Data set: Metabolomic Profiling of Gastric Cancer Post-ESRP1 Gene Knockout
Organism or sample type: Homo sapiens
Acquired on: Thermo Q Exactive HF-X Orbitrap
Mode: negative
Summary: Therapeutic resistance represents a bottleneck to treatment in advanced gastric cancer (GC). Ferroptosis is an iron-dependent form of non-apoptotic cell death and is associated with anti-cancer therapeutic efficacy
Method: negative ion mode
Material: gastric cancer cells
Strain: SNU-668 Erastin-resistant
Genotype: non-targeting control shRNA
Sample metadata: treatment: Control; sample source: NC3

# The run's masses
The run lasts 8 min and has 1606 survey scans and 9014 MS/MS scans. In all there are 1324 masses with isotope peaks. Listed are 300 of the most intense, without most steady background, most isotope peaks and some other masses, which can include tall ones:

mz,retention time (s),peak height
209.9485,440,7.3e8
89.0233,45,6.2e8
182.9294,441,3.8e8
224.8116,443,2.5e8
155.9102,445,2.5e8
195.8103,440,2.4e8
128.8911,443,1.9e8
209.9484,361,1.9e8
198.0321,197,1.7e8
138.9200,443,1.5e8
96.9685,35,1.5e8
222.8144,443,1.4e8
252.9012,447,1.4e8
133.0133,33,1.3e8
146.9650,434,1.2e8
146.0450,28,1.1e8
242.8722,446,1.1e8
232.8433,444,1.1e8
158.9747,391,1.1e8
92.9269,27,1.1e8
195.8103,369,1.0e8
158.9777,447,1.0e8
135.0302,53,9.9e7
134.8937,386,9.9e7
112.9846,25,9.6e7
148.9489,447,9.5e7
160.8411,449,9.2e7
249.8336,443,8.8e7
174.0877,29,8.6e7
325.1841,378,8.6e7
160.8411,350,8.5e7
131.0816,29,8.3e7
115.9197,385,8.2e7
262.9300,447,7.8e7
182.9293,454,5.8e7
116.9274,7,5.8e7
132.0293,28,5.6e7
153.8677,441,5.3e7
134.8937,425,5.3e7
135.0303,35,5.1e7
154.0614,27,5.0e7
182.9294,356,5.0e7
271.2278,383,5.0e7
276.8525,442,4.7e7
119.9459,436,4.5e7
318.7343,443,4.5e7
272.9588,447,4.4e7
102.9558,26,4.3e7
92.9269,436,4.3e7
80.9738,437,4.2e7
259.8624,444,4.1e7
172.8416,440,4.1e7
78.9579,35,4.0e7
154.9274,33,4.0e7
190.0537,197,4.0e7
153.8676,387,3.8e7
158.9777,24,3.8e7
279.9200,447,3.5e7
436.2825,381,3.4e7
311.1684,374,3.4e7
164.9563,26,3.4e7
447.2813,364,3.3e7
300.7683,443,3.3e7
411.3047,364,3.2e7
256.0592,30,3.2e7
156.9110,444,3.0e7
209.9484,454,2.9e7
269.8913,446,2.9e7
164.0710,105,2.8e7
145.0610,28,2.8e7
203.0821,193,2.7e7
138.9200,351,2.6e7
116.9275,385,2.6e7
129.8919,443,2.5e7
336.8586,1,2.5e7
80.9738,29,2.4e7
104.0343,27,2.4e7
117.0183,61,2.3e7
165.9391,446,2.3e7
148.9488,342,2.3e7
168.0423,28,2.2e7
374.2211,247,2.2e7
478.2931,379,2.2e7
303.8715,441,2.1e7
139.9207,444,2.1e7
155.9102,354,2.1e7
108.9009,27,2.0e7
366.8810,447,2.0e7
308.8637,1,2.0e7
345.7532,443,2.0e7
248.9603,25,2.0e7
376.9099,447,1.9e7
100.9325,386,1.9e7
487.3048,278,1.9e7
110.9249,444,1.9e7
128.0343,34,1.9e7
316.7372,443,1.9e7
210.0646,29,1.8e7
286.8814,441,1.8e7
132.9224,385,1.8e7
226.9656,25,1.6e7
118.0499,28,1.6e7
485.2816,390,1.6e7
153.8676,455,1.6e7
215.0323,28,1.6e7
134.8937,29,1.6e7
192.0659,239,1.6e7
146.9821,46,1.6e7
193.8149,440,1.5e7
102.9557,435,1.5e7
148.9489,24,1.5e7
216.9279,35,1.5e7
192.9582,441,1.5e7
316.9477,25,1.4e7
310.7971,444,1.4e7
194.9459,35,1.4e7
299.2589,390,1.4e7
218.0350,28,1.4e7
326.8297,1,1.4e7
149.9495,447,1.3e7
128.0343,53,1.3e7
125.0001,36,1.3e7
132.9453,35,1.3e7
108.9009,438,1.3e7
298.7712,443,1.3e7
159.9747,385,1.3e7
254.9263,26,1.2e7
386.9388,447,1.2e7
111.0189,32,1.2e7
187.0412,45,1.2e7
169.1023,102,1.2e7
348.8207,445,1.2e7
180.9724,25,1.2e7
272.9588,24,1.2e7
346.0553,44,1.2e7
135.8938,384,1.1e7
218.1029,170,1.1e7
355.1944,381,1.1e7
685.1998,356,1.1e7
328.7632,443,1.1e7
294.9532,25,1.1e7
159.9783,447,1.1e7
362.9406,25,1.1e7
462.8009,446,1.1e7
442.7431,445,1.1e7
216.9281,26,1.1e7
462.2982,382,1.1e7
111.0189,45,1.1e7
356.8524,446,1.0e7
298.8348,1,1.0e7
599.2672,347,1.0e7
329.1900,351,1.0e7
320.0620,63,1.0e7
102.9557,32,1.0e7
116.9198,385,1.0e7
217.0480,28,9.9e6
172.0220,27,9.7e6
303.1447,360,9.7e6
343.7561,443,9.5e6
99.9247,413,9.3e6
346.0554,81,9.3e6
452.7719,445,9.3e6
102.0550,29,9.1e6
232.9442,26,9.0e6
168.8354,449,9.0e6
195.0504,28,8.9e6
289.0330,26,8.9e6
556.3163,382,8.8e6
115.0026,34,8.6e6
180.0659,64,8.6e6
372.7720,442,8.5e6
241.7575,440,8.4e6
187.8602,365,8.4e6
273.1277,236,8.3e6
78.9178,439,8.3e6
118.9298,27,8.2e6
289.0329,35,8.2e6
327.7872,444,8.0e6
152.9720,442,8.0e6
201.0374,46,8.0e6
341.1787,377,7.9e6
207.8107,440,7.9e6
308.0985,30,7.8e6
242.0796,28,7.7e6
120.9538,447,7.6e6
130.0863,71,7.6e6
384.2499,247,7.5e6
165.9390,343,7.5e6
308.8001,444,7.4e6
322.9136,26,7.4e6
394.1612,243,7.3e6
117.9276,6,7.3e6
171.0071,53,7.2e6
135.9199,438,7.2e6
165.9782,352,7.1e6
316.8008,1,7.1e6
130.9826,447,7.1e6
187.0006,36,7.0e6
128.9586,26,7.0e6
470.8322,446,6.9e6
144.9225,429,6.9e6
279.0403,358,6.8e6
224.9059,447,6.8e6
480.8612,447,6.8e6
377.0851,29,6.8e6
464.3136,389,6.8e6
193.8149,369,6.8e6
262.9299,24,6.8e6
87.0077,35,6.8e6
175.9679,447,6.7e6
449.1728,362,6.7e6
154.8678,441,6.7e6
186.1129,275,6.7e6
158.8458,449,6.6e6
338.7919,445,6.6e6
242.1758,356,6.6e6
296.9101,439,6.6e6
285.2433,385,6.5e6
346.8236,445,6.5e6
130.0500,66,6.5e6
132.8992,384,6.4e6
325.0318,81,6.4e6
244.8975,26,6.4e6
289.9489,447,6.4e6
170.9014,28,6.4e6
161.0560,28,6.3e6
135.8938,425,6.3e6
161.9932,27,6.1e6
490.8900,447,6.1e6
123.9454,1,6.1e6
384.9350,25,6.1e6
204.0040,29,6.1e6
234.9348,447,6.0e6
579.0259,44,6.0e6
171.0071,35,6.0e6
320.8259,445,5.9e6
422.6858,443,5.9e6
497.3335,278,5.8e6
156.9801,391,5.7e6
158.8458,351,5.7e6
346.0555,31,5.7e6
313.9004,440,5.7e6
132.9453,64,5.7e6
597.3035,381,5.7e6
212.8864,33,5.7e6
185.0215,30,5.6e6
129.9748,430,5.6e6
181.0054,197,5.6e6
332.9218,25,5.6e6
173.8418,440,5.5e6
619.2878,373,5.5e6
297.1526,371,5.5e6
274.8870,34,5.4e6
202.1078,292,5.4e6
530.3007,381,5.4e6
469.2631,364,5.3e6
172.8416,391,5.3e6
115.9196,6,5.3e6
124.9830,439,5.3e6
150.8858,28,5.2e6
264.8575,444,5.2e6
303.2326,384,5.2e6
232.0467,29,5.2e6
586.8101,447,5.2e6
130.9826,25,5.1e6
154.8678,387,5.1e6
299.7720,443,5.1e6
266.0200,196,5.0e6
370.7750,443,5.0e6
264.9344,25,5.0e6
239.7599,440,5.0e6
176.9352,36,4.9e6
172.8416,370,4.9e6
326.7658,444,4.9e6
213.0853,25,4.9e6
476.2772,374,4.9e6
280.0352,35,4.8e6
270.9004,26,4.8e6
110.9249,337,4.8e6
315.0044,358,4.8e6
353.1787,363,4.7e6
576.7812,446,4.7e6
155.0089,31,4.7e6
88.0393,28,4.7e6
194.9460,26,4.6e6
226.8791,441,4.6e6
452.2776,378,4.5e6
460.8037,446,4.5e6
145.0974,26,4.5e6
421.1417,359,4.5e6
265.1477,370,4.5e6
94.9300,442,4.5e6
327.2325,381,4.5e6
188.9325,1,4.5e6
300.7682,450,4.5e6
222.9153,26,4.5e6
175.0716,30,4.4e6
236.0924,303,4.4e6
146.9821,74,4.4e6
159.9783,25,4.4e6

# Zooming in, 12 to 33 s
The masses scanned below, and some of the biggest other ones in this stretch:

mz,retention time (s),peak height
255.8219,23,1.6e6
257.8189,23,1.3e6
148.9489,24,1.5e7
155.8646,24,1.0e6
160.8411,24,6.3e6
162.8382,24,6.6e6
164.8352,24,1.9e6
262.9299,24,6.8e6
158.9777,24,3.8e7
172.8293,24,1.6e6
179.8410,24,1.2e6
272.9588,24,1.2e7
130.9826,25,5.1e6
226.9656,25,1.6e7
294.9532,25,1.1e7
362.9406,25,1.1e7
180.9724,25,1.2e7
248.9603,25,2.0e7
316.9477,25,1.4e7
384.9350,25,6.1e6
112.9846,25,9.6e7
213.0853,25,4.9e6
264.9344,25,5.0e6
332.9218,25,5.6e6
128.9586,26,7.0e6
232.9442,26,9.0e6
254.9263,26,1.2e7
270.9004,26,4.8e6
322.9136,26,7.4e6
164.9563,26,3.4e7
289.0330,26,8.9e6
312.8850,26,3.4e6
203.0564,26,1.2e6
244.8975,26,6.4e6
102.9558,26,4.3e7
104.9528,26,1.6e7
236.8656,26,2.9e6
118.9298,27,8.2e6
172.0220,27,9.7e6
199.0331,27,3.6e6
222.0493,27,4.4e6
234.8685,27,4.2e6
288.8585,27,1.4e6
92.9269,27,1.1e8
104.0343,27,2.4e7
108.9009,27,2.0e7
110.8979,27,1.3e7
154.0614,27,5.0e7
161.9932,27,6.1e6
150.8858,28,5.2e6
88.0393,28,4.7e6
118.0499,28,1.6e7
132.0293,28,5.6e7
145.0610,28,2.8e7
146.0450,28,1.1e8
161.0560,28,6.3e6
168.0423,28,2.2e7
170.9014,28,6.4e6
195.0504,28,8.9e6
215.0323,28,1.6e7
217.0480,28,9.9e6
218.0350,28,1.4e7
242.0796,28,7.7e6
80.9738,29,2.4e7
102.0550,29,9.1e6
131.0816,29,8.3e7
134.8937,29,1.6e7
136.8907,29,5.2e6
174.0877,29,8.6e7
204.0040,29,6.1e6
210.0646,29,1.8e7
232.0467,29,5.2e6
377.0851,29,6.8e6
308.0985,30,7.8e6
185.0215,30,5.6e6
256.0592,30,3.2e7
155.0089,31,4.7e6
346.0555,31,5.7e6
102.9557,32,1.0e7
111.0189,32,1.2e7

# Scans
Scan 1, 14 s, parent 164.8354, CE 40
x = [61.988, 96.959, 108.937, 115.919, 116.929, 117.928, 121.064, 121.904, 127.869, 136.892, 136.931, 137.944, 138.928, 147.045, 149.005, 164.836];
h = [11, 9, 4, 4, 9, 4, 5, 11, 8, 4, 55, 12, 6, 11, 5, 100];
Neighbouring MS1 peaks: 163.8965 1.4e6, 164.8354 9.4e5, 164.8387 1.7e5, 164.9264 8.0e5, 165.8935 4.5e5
Likely inorganic or metal-containing ion. Estimated probability 0.80. The spectrum may be mixed.

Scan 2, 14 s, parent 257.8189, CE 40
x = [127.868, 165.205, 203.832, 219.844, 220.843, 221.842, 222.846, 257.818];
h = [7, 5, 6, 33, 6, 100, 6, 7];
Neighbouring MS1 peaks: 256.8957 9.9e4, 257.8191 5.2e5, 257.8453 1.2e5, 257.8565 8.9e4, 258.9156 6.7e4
Likely inorganic or metal-containing ion. Estimated probability 0.80.

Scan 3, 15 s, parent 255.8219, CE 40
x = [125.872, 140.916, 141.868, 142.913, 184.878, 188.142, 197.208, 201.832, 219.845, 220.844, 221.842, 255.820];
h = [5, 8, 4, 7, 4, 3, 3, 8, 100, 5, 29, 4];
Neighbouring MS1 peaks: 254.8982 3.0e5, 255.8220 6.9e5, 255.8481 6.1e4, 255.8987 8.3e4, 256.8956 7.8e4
Likely inorganic or metal-containing ion. Estimated probability 0.80.

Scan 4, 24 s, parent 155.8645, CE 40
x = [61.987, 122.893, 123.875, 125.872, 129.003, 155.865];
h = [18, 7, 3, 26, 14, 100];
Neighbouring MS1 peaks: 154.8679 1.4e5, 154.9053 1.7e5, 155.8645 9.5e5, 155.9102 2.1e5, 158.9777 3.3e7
Likely inorganic or metal-containing ion. Estimated probability 0.80.

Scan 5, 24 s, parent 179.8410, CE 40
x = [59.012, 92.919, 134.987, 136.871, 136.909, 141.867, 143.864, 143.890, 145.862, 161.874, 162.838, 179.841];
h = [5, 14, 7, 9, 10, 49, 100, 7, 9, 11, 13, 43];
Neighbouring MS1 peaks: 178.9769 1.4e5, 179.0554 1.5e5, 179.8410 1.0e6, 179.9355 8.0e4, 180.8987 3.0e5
Likely inorganic or metal-containing ion. Estimated probability 0.80.

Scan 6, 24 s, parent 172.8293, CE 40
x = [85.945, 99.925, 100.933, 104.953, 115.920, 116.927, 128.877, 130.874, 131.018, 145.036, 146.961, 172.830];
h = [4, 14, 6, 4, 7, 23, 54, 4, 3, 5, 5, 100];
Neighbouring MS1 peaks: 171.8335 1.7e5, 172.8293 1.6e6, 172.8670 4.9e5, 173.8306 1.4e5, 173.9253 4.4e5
Likely inorganic or metal-containing ion. Estimated probability 0.80.

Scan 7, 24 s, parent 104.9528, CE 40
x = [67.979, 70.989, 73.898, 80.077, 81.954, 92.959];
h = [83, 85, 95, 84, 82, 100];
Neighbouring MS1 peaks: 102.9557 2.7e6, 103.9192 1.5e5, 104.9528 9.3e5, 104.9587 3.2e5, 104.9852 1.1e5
Likely inorganic or metal-containing ion. Estimated probability 0.65.

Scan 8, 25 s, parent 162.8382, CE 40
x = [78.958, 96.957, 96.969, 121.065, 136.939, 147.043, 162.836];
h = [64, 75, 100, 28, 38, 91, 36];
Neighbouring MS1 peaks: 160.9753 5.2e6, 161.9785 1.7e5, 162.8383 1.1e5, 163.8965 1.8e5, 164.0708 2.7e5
Likely inorganic or metal-containing ion. Estimated probability 0.80. The spectrum may be mixed.

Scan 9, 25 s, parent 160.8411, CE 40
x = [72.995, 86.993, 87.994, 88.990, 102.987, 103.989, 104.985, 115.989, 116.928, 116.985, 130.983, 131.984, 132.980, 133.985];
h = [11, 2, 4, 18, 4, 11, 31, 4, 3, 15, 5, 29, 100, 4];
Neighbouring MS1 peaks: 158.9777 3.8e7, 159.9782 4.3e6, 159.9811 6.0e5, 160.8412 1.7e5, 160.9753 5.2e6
Likely inorganic or metal-containing ion. Estimated probability 0.80. The spectrum may be mixed.

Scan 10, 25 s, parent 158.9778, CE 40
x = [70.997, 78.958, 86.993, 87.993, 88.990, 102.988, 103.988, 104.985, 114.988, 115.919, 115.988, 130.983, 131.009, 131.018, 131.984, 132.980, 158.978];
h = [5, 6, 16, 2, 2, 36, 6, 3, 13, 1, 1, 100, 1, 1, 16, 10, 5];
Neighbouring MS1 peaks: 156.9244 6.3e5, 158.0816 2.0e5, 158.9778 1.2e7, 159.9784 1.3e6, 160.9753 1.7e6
Losses from the precursor: CO to 130.983, CO2 to 114.988.

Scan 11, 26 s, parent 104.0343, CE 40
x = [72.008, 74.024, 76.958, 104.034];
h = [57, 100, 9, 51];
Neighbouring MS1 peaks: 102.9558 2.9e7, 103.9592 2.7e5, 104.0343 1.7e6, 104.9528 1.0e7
Likely formula C3H7NO3 ([M-H]-, ion C3H6NO3-). Estimated probability 0.90.
Annotated peaks: 72.008 C2H2NO2- (loss of CH4O) | 74.024 C2H4NO2- (loss of CH2O) | 104.034 precursor
Candidates for C3H7NO3 [M-H]-, with the chance of each: SERINE, NC(CO)C(=O)O 14% | 2,3-dihydroxypropanamide, NC(=O)C(O)CO 3% | other 83%

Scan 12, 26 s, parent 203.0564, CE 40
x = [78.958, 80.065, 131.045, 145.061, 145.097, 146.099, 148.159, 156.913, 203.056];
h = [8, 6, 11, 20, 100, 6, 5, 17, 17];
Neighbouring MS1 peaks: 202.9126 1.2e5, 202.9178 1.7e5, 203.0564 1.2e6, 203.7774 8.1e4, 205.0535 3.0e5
No confident match or formula.

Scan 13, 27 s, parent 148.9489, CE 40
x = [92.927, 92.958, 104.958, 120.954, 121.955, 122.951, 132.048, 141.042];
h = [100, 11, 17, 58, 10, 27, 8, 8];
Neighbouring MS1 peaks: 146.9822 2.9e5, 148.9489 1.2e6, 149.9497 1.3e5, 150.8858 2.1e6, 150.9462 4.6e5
Likely inorganic or metal-containing ion. Estimated probability 0.80.

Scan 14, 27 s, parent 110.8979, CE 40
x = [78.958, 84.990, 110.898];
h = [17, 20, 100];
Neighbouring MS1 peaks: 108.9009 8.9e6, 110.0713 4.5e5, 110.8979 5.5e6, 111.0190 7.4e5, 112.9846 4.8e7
Likely inorganic or metal-containing ion. A better scan would help confirm this. Estimated probability 0.78.

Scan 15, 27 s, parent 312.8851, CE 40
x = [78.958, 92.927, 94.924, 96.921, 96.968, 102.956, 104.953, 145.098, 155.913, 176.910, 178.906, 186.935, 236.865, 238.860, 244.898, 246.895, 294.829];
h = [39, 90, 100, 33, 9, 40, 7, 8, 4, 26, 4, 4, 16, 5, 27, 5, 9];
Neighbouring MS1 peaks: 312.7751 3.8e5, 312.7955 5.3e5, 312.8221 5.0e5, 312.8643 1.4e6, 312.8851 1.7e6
Likely inorganic or metal-containing ion. Estimated probability 0.80. The spectrum may be mixed.

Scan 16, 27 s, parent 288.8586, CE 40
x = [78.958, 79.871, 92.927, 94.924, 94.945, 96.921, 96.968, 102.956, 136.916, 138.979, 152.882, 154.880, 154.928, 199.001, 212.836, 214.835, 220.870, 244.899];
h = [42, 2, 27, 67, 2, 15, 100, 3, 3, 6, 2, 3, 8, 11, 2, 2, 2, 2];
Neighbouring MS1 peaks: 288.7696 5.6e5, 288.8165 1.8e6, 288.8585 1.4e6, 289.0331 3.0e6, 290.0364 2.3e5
Likely inorganic or metal-containing ion. Estimated probability 0.80. The spectrum may be mixed.

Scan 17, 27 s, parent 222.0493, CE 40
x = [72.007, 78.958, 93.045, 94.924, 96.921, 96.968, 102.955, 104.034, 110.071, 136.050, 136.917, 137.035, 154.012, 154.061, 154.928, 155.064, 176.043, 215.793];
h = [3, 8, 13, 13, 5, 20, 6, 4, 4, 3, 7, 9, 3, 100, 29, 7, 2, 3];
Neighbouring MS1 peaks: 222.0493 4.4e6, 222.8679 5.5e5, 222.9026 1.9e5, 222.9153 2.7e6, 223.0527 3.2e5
[M-H+HCOONa]- of C6H9N3O2, probably histidine, NC(Cc1c[nH]cn1)C(=O)O. Estimated probability 0.77. Likely class: Carboxylic acids and derivatives. Another ion of the same compound would help confirm this.
Annotated peaks: 93.045 C5H5N2- (loss of C2H4NNaO4) | 104.034 C3H6NO3- (loss of C4H3N2NaO) | 137.035 C6H5N2O2- from *C(Cc1c[nH]cn1)C(=O)O | 154.061 C6H8N3O2- (loss of CHNaO2)

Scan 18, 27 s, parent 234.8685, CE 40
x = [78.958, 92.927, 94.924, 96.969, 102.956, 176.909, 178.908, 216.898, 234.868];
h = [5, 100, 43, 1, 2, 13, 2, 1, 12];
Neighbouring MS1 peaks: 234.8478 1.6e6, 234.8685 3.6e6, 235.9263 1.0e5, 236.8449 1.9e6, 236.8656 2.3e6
Likely inorganic or metal-containing ion. Estimated probability 0.80.

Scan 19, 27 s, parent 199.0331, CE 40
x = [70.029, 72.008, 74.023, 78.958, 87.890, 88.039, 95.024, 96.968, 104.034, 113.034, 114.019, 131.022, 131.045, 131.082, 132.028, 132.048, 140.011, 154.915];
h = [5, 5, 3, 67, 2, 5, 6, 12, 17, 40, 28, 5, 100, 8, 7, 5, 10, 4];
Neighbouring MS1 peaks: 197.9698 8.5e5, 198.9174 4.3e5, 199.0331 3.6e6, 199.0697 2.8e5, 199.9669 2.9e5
Likely inorganic or metal-containing ion. A better scan would help confirm this. Estimated probability 0.78.

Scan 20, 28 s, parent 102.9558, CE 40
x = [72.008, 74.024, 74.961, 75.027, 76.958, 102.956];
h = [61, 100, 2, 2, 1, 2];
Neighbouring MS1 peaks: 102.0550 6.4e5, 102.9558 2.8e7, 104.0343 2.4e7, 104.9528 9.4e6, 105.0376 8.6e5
Unassigned.

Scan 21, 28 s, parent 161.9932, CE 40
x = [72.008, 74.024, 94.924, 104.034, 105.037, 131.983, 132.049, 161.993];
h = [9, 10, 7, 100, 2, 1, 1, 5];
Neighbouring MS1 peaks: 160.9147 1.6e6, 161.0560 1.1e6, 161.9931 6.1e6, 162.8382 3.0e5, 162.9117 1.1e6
Ion formula probably C2H6NNaO4P-. Another ion of the same compound would help confirm this. Much of the strong signal is not assigned to this ion.

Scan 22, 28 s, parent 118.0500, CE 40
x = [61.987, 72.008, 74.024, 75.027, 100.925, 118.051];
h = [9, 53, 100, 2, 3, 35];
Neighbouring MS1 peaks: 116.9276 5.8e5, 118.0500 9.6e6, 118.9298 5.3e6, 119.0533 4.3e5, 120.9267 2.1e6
Losses from the precursor: C2H6O to 72.008.

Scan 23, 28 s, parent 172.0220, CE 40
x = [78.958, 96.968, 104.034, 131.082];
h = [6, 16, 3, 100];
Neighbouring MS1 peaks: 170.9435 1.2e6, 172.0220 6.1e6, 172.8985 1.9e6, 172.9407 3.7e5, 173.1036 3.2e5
Appears at about the same time as scan 11, and the two masses fit one molecule, C3H7NO3, as [M-H]- there and [M-H+HCOONa]- here. The ion is then C4H7NNaO5-.

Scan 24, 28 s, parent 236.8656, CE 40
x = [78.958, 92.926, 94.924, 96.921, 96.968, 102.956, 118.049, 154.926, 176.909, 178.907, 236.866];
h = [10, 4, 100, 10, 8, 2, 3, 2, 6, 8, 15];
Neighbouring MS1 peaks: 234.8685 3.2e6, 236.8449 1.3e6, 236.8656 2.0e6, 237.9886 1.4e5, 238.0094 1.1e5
Likely inorganic or metal-containing ion. Estimated probability 0.80.

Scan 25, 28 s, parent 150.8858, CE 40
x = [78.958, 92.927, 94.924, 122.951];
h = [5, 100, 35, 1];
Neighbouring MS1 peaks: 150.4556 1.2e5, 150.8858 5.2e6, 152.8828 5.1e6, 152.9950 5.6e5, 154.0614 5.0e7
Likely inorganic or metal-containing ion. Estimated probability 0.80.

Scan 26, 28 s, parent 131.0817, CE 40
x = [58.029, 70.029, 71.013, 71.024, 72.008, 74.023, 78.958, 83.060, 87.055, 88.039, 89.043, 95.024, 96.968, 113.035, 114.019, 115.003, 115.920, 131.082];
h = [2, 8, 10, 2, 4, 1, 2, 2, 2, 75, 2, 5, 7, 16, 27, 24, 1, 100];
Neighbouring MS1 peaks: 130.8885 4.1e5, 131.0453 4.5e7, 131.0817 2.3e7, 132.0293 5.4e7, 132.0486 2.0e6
Composition C5H11N2O2-; not identified further. May be an in-source fragment. Estimated probability 0.98.
Annotated peaks: 70.029 C3H4NO- (loss of C2H7NO) | 71.013 C3H3O2- (loss of C2H8N2) | 72.008 C2H2NO2- (loss of C3H9N) | 88.039 C3H6NO2- (loss of C2H5N) | 131.082 precursor

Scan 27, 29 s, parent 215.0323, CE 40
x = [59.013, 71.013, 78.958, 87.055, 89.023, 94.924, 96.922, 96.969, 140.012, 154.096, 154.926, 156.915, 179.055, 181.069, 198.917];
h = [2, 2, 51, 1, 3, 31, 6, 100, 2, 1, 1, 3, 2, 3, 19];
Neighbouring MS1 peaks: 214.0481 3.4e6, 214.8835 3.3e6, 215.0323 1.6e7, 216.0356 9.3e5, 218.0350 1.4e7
[M-H]- of C5H13O7P; best candidate, uncertain: 2-C-Methylerythritol 4-phosphate, CC(O)(CO)C(O)COP(=O)(O)O. Estimated probability 0.56. Likely class: Organic phosphoric acids and derivatives.
Annotated peaks: 78.958 O3P- (loss of C5H12O4) | 96.969 H2O4P- (loss of C5H10O3)
Candidates for C5H13O7P [M-H]-, with the chance of each: 2-C-Methylerythritol 4-phosphate, CC(O)(CO)C(O)COP(=O)(O)O 56% | [(3S,4R)-3,4,5-trihydroxypentyl] dihydrogen phosphate, O=P(O)(O)OCCC(O)C(O)CO (in silico) 3% | other 41%

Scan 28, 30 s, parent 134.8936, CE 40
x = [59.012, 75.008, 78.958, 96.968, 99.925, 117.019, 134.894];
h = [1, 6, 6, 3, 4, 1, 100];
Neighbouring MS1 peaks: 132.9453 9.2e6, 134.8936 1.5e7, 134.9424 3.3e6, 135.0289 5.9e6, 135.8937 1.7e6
Likely inorganic or metal-containing ion. Estimated probability 0.80.

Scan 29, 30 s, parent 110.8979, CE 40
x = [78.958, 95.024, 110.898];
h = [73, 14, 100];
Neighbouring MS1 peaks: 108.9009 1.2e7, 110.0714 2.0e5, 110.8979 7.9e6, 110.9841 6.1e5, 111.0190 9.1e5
Likely inorganic or metal-containing ion. A better scan would help confirm this. Estimated probability 0.78.

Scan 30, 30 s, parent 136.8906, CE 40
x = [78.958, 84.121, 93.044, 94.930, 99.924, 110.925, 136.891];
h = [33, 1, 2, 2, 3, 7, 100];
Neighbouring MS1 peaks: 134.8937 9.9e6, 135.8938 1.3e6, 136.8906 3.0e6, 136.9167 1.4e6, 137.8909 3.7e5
Likely inorganic or metal-containing ion. Estimated probability 0.80.

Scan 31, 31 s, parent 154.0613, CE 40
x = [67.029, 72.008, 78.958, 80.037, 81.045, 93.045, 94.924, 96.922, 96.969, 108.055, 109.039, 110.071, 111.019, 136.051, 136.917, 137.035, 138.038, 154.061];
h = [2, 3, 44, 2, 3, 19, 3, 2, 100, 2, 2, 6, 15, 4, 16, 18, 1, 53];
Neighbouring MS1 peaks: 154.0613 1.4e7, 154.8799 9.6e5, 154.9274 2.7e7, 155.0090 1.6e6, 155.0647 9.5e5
Elutes with scan 17, and the two masses fit one molecule, C6H9N3O2, as [M-H+HCOONa]- there and [M-H]- here. The ion is then C6H8N3O2-.

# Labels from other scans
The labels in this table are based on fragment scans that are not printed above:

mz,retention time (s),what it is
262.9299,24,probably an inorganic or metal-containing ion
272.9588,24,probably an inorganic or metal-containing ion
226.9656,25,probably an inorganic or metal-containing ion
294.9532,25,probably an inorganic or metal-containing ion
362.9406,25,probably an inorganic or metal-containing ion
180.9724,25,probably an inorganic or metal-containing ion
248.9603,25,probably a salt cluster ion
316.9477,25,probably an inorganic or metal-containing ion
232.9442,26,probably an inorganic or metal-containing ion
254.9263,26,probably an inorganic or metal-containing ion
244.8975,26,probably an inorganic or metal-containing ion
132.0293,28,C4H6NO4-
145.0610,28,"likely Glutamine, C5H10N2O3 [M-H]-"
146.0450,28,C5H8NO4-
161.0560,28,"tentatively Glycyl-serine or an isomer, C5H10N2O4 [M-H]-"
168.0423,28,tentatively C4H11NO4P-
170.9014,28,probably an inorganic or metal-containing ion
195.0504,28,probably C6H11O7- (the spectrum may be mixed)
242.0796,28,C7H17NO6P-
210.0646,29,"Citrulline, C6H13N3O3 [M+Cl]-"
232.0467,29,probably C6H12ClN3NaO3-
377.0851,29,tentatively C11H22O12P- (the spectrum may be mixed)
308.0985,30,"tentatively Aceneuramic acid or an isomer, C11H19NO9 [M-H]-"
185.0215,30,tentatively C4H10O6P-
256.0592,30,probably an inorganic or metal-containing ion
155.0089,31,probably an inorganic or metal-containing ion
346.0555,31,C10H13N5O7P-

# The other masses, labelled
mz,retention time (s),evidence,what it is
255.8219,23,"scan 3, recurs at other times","probably an inorganic or metal-containing ion (perhaps background, or a peak's tail)"
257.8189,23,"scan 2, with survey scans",probably an isotope peak of 255.8219
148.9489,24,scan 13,probably an inorganic or metal-containing ion
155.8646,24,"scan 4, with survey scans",probably an isotope peak of 153.8676
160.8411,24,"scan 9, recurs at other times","probably an inorganic or metal-containing ion (perhaps background, or a peak's tail)"
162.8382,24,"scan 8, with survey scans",probably an isotope peak of 160.8411
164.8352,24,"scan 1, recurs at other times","probably an inorganic or metal-containing ion (perhaps background, or a peak's tail)"
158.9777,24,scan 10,unknown
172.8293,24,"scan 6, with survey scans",probably an isotope peak of 170.8324
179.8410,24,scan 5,probably an inorganic or metal-containing ion
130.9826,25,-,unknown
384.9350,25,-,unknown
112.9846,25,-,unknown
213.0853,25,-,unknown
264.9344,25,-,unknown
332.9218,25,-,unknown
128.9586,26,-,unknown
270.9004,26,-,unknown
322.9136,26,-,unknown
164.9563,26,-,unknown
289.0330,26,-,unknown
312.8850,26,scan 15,probably an inorganic or metal-containing ion
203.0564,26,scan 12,unknown
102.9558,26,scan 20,unknown
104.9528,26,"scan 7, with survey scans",probably an isotope peak of 102.9558
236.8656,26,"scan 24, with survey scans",probably an isotope peak of 234.8685
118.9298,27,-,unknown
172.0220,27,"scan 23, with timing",probably [M-H+HCOONa]- of the molecule that gives 104.0343 (C3H7NO3)
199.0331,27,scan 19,probably an inorganic or metal-containing ion
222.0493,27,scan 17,"likely histidine, C6H9N3O2 [M-H+HCOONa]-"
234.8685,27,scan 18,probably an inorganic or metal-containing ion
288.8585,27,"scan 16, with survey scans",probably an isotope peak of 286.8615
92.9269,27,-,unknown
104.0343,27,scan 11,probably C3H7NO3 [M-H]-
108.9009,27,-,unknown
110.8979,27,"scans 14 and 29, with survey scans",probably an isotope peak of 108.9009
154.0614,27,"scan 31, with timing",probably [M-H]- of the molecule that gives 222.0493 (likely histidine)
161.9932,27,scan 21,tentatively C2H6NNaO4P- (the spectrum may be mixed)
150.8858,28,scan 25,probably an inorganic or metal-containing ion
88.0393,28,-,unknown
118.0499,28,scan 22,unknown
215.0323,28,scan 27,"tentatively 2-C-Methylerythritol 4-phosphate, C5H13O7P [M-H]-"
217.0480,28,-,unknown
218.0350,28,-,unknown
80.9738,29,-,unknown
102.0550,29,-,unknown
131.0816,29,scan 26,probably C5H11N2O2-
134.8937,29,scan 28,probably an inorganic or metal-containing ion
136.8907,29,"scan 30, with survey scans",probably an isotope peak of 134.8937
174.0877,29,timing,probably [M-H]- of the molecule that gives 210.0646 (Citrulline)
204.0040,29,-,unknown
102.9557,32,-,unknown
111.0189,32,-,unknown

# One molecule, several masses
- At 27 s, 2 masses probably come from one molecule, likely histidine (C6H9N3O2): 222.0493 [M-H+HCOONa]- and 154.0614 [M-H]-.
- At 27 s, 2 masses probably come from one molecule, C3H7NO3: 104.0343 [M-H]- and 172.0220 [M-H+HCOONa]-.
- At 29 s, 2 masses probably come from one molecule, Citrulline (C6H13N3O3): 210.0646 [M+Cl]- and 174.0877 [M-H]-.